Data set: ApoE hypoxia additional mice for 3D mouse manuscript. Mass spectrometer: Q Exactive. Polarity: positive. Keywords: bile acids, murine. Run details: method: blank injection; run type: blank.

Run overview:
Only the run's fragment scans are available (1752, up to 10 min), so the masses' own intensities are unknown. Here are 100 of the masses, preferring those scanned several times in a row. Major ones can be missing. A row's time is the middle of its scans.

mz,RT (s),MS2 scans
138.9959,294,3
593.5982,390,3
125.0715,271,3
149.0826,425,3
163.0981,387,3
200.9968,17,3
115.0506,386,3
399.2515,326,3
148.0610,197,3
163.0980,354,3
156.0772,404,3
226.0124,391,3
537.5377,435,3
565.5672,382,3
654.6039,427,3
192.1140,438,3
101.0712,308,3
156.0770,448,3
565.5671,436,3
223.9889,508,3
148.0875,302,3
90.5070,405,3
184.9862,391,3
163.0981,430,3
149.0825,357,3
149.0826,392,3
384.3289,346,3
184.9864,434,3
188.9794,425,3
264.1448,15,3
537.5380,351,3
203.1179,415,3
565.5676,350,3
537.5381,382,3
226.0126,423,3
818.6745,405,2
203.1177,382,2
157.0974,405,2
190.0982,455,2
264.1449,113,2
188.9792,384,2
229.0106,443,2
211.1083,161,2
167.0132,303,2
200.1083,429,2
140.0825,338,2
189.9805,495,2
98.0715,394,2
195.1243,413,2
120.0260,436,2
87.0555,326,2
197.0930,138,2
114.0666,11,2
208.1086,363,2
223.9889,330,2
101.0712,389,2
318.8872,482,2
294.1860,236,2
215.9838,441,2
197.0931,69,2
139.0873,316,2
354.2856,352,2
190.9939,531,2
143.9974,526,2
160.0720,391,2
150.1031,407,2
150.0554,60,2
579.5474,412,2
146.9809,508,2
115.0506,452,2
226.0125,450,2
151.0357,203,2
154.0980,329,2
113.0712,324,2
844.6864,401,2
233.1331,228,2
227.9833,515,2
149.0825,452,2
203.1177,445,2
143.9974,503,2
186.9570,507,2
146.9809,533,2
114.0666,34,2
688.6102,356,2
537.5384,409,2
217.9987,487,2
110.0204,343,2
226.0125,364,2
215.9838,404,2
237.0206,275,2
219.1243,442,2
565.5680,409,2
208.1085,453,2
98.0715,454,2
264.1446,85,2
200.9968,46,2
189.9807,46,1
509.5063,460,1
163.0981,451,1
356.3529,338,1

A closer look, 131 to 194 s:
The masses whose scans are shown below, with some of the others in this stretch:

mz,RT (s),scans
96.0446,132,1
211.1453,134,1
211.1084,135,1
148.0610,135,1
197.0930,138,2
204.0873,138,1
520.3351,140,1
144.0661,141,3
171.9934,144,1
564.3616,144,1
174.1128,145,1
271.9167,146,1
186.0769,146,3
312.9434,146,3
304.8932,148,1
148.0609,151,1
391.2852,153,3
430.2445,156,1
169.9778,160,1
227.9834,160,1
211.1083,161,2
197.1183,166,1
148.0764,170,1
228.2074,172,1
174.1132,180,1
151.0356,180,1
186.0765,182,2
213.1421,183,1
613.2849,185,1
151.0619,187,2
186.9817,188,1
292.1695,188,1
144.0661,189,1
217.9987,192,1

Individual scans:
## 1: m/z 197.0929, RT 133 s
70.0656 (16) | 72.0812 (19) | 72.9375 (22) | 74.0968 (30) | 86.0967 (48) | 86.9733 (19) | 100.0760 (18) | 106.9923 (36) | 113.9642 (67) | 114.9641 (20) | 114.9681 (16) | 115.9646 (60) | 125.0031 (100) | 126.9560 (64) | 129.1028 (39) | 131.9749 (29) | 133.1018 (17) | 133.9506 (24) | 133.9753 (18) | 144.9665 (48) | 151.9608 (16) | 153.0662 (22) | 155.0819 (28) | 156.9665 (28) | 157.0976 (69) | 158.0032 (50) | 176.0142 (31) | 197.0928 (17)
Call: Precursor loses C2H2O to 155.0819. Tentative composition C9H13N2O3+. This spectrum alone may not be enough to confirm it. Some main peaks are unassigned, so the spectrum may be mixed.

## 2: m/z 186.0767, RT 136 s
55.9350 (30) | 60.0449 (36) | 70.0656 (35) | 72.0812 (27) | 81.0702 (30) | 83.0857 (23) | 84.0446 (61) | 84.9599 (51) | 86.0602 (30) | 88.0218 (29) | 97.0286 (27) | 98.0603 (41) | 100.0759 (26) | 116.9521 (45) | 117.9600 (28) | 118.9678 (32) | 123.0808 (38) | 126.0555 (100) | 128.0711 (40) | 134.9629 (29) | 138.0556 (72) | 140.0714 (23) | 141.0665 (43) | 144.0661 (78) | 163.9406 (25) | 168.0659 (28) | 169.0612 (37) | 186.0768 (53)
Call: Composition C8H12NO4+; not identified further. Confidence 0.99.

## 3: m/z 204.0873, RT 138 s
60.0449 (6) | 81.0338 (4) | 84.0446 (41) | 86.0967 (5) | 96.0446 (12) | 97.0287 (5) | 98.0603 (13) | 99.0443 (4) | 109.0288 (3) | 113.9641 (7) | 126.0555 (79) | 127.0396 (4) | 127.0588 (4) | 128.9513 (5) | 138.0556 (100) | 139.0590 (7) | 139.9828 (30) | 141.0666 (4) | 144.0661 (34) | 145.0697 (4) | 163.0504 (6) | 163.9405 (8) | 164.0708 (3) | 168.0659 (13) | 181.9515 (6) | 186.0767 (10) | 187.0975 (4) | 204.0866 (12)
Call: [M+H-H2O]+ of N-acetylglucosamine (C8H15NO6); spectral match. OC1C(O)C(CO)OC(O)C1NC(C)=O Alternative with the same formula: N-Acetyl-D-Mannosamine (CC(=O)NC(C=O)C(O)C(O)C(O)CO). (Organic oxygen compounds > Organooxygen compounds)

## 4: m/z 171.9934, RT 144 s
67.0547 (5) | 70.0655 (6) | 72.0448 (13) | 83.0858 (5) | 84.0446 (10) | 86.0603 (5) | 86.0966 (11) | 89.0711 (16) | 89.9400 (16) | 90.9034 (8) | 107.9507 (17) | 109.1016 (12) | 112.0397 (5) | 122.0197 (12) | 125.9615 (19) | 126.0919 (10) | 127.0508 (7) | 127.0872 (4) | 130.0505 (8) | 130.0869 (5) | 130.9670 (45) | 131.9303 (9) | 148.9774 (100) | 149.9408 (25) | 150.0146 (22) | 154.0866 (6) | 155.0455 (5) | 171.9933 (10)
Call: Reads as inorganic or metal-containing ion. Confidence 0.80.

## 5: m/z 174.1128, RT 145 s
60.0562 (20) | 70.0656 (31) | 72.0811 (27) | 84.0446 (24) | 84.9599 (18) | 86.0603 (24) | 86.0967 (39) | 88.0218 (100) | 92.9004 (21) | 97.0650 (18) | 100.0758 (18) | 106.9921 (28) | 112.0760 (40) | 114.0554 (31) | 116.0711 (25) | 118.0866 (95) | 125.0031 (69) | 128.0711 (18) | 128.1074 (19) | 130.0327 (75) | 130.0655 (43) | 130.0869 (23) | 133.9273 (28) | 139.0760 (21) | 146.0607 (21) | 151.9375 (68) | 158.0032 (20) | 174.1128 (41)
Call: Precursor loses H2O + NH3 to 139.0760, CH2O2 to 128.1074, C2H6O to 128.0711. C8H16NO3+; most likely C8H15NO3 as [M+H]+. No structure assigned. Confidence 0.79.

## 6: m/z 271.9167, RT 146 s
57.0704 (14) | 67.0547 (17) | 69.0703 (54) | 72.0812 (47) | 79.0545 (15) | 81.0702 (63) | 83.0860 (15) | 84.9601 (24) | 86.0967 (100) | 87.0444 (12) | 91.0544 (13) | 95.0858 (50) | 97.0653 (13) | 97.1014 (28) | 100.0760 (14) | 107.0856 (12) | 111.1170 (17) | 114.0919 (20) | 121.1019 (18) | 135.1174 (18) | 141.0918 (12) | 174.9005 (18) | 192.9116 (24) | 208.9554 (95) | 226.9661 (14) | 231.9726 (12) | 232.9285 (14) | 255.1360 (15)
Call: Small ions: 69.0703 C5H9+, 67.0547 C5H7+, 57.0704 C4H9+.

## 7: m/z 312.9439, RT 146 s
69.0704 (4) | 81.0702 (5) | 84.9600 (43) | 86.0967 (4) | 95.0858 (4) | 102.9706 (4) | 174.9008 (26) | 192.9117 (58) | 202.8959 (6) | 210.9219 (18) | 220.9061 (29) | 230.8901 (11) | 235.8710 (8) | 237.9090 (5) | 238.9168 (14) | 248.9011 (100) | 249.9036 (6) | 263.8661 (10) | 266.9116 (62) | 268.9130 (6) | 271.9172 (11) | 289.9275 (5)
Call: Reads as inorganic or metal-containing ion. Confidence 0.80.

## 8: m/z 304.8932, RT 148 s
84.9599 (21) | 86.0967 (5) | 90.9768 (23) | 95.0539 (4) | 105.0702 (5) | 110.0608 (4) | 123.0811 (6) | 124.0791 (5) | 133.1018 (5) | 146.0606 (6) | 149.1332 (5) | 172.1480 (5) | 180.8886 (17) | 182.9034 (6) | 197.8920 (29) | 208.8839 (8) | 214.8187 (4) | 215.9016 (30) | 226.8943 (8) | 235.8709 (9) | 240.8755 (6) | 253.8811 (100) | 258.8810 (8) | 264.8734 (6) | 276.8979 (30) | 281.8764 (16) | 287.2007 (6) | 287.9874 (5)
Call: Reads as inorganic or metal-containing ion. Confidence 0.80.

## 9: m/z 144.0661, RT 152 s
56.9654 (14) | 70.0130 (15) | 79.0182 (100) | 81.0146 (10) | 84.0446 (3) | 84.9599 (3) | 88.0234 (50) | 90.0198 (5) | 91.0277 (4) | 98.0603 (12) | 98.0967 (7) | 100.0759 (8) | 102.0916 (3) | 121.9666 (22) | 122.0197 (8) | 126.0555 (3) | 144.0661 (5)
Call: Precursor loses CH2O2 to 98.0603. Tentative composition C6H10NO3+. May be an in-source fragment. Confidence 0.85.

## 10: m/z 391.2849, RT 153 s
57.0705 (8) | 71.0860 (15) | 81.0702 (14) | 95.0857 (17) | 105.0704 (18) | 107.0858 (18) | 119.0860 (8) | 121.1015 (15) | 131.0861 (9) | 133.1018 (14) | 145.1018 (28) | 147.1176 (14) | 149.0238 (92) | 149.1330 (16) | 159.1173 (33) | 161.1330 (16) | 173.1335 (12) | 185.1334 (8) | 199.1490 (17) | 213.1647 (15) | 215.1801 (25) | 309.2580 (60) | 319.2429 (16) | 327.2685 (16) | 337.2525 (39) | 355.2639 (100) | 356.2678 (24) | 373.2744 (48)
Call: Precursor loses H2O to 373.2744, 2 H2O to 355.2639, 3 H2O to 337.2525, CH2O2 + H2O to 327.2685. Likely 12-Ketolithocholic acid, CC(CCC(=O)O)C1CCC2C3CCC4CC(O)CCC4(C)C3CC(=O)C12C or a close isomer (C24H38O4, [M+H]+). Confidence 0.75. Class: Steroids and steroid derivatives.
Chance of each structure for C24H38O4 [M+H]+:
  12-Ketolithocholic acid, CC(CCC(=O)O)C1CCC2C3CCC4CC(O)CCC4(C)C3CC(=O)C12C 0.14
  3beta-Hydroxy-11-oxo-5beta-cholan-24-oic Acid, CC(CCC(=O)O)C1CCC2C3CCC4CC(O)CCC4(C)C3C(=O)CC12C 0.12
  3alpha,7beta-Dihydroxy-5beta-chol-22-en-24-oic Acid, CC(C=CC(=O)O)C1CCC2C3C(O)CC4CC(O)CCC4(C)C3CCC12C 0.06
  7beta-Hydroxy-12-oxo-5beta-cholan-24-oic Acid, CC(CCC(=O)O)C1CCC2C3C(O)CC4CCCCC4(C)C3CC(=O)C12C 0.05
  not listed 0.63

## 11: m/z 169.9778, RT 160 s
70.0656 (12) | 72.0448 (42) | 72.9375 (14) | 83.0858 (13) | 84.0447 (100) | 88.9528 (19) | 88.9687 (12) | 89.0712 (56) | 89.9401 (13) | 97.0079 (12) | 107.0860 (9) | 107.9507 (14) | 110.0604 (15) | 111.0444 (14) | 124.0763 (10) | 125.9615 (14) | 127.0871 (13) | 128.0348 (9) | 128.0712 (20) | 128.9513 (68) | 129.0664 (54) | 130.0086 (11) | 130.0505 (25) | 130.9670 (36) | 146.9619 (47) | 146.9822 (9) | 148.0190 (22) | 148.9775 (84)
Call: Probably not a sample metabolite as such: iron adduct ion, FeC4H6N2O2+. Confidence 0.97.

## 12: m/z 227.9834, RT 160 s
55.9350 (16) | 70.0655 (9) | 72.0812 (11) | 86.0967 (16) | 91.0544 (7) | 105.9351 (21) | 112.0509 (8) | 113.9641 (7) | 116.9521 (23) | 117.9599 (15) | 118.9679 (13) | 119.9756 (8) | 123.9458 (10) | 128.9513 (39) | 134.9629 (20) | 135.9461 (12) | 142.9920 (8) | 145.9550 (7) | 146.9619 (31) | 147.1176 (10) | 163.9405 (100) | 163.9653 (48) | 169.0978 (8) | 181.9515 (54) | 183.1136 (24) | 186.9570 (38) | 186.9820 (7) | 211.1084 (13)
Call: Reads as inorganic or metal-containing ion. Confidence 0.80.

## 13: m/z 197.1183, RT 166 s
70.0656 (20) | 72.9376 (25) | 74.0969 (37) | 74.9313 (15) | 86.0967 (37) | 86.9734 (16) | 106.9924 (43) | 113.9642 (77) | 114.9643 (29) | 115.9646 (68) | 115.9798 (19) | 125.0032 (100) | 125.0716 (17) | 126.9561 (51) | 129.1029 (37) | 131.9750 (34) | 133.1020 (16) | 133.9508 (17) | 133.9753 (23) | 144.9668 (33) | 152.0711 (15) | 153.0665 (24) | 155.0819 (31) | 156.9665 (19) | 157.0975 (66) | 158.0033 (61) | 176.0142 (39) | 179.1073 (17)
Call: Precursor loses H2O to 179.1073, CH2O2 + H2O to 133.1020. Small ions: 157.0975 C7H13N2O2+, 153.0665 C7H9N2O2+, 129.1029 C6H13N2O+, 86.0967 C5H12N+, 74.0969 C4H12N+. Possible markers: 86.0967 (leucine or isoleucine immonium).

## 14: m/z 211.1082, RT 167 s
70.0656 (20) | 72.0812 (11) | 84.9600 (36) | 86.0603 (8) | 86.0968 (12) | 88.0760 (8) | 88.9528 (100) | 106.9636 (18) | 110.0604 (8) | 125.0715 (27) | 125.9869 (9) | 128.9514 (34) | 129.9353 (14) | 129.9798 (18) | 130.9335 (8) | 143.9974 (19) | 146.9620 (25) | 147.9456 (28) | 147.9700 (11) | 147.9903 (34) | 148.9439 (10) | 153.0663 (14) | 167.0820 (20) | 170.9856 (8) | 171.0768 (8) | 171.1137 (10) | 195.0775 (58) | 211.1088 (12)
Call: Tentative composition C10H15N2O3+. This spectrum alone may not be enough to confirm it. Some main peaks are unassigned, so the spectrum may be mixed.

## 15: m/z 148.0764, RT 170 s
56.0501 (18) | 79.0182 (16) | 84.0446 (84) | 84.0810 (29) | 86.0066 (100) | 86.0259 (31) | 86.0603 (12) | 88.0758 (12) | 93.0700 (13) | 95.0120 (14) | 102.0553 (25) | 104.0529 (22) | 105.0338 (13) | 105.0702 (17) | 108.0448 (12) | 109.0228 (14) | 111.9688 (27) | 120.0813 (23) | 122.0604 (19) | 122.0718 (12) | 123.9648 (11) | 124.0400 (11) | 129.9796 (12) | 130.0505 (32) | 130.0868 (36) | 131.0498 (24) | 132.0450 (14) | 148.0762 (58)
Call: Precursor loses NH3 to 131.0498, CO to 120.0813, HNCO to 105.0702. Tentative composition C9H10NO+.

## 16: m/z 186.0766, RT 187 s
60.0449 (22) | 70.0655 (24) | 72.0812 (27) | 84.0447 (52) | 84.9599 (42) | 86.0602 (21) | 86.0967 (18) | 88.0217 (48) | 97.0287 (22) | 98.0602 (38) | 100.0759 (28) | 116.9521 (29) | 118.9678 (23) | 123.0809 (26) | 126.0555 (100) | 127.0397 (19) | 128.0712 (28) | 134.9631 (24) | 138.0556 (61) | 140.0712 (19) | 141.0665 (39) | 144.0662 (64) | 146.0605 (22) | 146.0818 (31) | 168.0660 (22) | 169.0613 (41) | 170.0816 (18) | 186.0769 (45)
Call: Composition C8H12NO4+; not identified further. Confidence 1.00.

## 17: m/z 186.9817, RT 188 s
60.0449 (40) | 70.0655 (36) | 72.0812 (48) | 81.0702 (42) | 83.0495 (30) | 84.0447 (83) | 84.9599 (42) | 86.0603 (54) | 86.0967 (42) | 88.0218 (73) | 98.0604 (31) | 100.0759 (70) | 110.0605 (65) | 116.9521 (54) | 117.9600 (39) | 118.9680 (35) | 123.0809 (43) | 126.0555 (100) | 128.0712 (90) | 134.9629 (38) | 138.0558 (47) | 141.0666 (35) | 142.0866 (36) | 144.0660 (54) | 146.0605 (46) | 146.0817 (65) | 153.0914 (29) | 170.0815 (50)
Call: No annotation.

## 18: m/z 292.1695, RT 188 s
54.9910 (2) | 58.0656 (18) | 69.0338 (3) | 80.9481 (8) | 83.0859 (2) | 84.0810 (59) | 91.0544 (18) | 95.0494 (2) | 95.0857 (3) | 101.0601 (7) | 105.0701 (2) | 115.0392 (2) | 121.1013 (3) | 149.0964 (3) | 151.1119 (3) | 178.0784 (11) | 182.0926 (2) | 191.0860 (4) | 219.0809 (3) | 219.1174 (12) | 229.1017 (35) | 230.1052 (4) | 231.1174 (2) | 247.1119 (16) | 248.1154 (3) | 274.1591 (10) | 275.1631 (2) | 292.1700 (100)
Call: Precursor loses H2O to 274.1591, C2H7N to 247.1119. C20H22NO+; most likely C20H21NO as [M+H]+. No structure assigned. Confidence 0.88. Class: Dibenzocycloheptenes.
Chance of each structure for C20H21NO [M+H]+:
  CN(C)CCC=C1c2ccccc2C2OC2c2ccccc21 0.24
  CN(C)CCC=C1c2ccccc2CC(=O)c2ccccc21 (in silico) 0.14
  not listed 0.62

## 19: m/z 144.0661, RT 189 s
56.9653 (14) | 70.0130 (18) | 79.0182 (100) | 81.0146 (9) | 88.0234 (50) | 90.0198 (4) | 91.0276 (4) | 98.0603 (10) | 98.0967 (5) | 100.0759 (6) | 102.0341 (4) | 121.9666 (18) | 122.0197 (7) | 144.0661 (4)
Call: Composition C6H10NO3+; not identified further. May be an in-source fragment. Confidence 0.95.

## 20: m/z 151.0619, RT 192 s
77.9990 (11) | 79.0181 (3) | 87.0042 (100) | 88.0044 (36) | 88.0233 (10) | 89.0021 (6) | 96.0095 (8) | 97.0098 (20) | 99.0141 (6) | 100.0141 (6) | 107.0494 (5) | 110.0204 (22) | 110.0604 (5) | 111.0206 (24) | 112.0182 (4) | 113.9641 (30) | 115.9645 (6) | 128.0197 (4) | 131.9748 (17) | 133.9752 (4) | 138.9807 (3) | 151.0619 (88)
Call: Tentative composition C5H12NO2S+. The selected precursor is its M+1 isotope peak.

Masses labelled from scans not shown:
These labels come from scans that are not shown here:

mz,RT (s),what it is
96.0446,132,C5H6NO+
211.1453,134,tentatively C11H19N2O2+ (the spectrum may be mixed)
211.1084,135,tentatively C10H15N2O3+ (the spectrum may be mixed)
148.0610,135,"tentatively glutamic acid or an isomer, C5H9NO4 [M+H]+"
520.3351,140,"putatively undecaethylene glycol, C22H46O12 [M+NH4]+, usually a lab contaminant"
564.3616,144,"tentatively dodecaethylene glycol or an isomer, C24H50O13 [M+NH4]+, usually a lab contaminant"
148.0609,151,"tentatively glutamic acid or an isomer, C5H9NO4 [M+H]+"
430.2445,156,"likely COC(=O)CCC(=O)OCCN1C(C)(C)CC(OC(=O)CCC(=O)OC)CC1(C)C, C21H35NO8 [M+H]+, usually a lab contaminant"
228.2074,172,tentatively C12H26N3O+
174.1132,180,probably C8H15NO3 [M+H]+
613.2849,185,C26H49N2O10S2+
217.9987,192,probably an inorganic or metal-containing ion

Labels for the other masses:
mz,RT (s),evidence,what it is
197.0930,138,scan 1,tentatively C9H13N2O3+ (the spectrum may be mixed)
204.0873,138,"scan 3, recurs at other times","putatively N-acetylglucosamine or an isomer, C8H15NO6 [M+H-H2O]+ (perhaps background, or a peak's tail)"
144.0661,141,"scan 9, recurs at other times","tentatively C6H10NO3+ (perhaps background, or a peak's tail)"
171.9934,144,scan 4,probably an inorganic or metal-containing ion
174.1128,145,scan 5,probably C8H15NO3 [M+H]+
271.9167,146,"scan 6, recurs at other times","no label (perhaps background, or a peak's tail)"
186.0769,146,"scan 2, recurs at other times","C8H12NO4+ (perhaps background, or a peak's tail)"
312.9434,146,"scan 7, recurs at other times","probably an inorganic or metal-containing ion (perhaps background, or a peak's tail)"
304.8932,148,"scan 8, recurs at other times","probably an inorganic or metal-containing ion (perhaps background, or a peak's tail)"
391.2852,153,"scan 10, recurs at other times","likely 12-Ketolithocholic acid or an isomer, C24H38O4 [M+H]+ (perhaps background, or a peak's tail)"
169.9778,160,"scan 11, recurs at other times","probably an iron adduct ion (perhaps background, or a peak's tail)"
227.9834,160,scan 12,probably an inorganic or metal-containing ion
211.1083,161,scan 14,tentatively C10H15N2O3+ (the spectrum may be mixed)
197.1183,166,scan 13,no label
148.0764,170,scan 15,tentatively C9H10NO+
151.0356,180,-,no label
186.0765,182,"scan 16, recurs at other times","C8H12NO4+ (perhaps background, or a peak's tail)"
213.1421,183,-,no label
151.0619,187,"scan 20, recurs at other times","perhaps an isotope peak of C5H12NO2S+ (perhaps background, or a peak's tail)"
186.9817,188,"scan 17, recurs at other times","no label (perhaps background, or a peak's tail)"
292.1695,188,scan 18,probably C20H21NO [M+H]+
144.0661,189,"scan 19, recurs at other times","probably C6H10NO3+ (perhaps background, or a peak's tail)"